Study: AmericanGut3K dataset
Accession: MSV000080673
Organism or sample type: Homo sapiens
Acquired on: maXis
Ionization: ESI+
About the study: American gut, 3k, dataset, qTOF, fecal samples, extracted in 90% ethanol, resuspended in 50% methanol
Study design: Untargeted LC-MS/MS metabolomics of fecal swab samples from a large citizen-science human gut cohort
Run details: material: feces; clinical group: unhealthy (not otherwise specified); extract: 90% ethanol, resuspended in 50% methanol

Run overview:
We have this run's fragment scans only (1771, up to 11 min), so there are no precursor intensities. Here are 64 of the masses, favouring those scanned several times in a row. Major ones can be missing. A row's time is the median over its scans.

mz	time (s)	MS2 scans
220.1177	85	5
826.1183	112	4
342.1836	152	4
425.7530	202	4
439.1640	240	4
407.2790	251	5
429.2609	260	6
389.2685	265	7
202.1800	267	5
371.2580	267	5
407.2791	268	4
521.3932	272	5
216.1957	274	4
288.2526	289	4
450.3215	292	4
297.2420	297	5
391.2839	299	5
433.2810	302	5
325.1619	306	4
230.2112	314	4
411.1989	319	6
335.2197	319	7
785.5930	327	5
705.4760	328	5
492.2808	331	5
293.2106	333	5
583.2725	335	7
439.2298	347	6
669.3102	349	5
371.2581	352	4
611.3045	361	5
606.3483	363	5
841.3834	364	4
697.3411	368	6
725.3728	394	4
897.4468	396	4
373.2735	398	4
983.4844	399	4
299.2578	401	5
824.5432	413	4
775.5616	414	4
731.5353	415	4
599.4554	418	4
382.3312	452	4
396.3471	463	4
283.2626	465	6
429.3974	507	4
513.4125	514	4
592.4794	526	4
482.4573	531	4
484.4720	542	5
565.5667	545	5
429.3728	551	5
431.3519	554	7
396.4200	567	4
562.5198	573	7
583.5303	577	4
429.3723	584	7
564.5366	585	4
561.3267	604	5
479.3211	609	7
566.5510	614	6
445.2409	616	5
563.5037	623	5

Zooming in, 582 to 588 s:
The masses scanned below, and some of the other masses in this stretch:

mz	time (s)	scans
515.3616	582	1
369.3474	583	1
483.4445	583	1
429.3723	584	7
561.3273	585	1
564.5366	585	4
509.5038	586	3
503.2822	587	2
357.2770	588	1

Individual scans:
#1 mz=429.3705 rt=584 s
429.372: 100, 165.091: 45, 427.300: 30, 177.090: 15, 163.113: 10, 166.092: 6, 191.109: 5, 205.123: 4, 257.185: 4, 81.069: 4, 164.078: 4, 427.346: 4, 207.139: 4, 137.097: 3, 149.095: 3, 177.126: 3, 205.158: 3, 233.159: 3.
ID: The ion is C29H49O2+. A better scan would help confirm this.
Peaks:
m/z 429.372 C29H49O2+ precursor
m/z 205.158 C14H21O+
m/z 177.090 C11H13O2+
m/z 165.091 C10H13O2+
m/z 149.095 C10H13O+
m/z 137.097 C9H13O+
m/z 81.069 C6H9+

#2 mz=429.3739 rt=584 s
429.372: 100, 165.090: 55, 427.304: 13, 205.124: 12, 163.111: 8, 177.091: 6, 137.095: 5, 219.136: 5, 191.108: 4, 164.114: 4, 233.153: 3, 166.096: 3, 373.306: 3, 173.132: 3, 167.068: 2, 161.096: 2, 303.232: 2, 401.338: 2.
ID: The ion is C29H49O2+. A better scan would help confirm this.
Peaks:
m/z 429.372 C29H49O2+ precursor
m/z 233.153 C15H21O2+
m/z 177.091 C11H13O2+
m/z 173.132 C13H17+
m/z 165.090 C10H13O2+
m/z 163.111 C11H15O+
m/z 137.095 C9H13O+

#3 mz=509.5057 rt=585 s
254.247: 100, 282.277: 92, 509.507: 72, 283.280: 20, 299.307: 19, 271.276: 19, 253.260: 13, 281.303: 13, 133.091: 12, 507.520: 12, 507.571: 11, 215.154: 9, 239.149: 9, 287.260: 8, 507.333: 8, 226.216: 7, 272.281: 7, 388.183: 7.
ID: Ranked ion formulas (unconfirmed): C32H65N2O2+ 0.09.

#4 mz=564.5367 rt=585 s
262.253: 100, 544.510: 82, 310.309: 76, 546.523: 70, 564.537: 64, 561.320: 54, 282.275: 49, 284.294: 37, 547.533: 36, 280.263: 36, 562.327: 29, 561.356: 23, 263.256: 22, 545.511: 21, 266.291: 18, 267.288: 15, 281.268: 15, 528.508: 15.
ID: Ranked ion formulas (unconfirmed): C36H70NO3+ 0.90. If right, neutral C36H69NO3, [M+H]+. If C36H70NO3+: fragments: 546.523 C36H68NO2+, 310.309 C20H40NO+, 284.294 C18H38NO+, 280.263 C18H34NO+, 262.253 C18H32N+. Losses from the precursor: H2O to 546.523.

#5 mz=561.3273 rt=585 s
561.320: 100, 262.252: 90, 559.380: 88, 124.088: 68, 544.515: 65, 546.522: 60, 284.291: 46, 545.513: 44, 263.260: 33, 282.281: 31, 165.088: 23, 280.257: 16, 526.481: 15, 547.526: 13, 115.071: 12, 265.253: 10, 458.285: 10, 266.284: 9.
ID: No confident match or formula.

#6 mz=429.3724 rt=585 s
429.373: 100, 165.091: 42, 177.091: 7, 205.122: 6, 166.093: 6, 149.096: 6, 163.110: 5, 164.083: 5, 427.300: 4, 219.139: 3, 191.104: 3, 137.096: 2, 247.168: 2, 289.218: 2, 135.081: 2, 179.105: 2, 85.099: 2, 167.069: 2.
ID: Ion C29H49O2+, likely [M+H]+ of C29H48O2; structure open. Class: Prenol lipids.
Peaks:
m/z 429.373 C29H49O2+ precursor
m/z 247.168 C16H23O2+
m/z 205.122 C13H17O2+
m/z 177.091 C11H13O2+
m/z 165.091 C10H13O2+
m/z 164.083 C10H12O2+•
m/z 149.096 C10H13O+
m/z 137.096 C9H13O+
m/z 135.081 C9H11O+

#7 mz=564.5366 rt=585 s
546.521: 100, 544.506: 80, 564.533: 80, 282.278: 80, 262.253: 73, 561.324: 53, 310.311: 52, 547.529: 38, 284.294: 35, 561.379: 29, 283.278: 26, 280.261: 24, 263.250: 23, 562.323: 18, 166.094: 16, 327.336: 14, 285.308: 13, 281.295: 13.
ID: The ion is C36H70NO3+. A better scan would help confirm this.

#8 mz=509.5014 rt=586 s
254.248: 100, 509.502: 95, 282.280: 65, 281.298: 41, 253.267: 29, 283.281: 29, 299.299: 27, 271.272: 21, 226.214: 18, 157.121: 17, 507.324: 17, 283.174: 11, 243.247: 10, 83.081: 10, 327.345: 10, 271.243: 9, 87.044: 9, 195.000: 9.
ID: [M+H]+ of C32H64N2O2; a weak lead is N-[2-(tetradecanoylamino)ethyl]hexadecanamide, CCCCCCCCCCCCCCCC(=O)NCCNC(=O)CCCCCCCCCCCCC or something close to it.

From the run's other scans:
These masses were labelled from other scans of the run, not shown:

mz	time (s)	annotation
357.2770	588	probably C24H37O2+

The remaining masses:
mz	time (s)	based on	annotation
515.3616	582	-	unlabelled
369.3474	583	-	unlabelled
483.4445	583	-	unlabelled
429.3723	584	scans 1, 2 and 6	probably C29H48O2 [M+H]+
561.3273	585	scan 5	unlabelled
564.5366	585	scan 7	probably C36H70NO3+
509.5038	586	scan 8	tentatively N-[2-(tetradecanoylamino)ethyl]hexadecanamide or an isomer, C32H64N2O2 [M+H]+, usually a lab contaminant
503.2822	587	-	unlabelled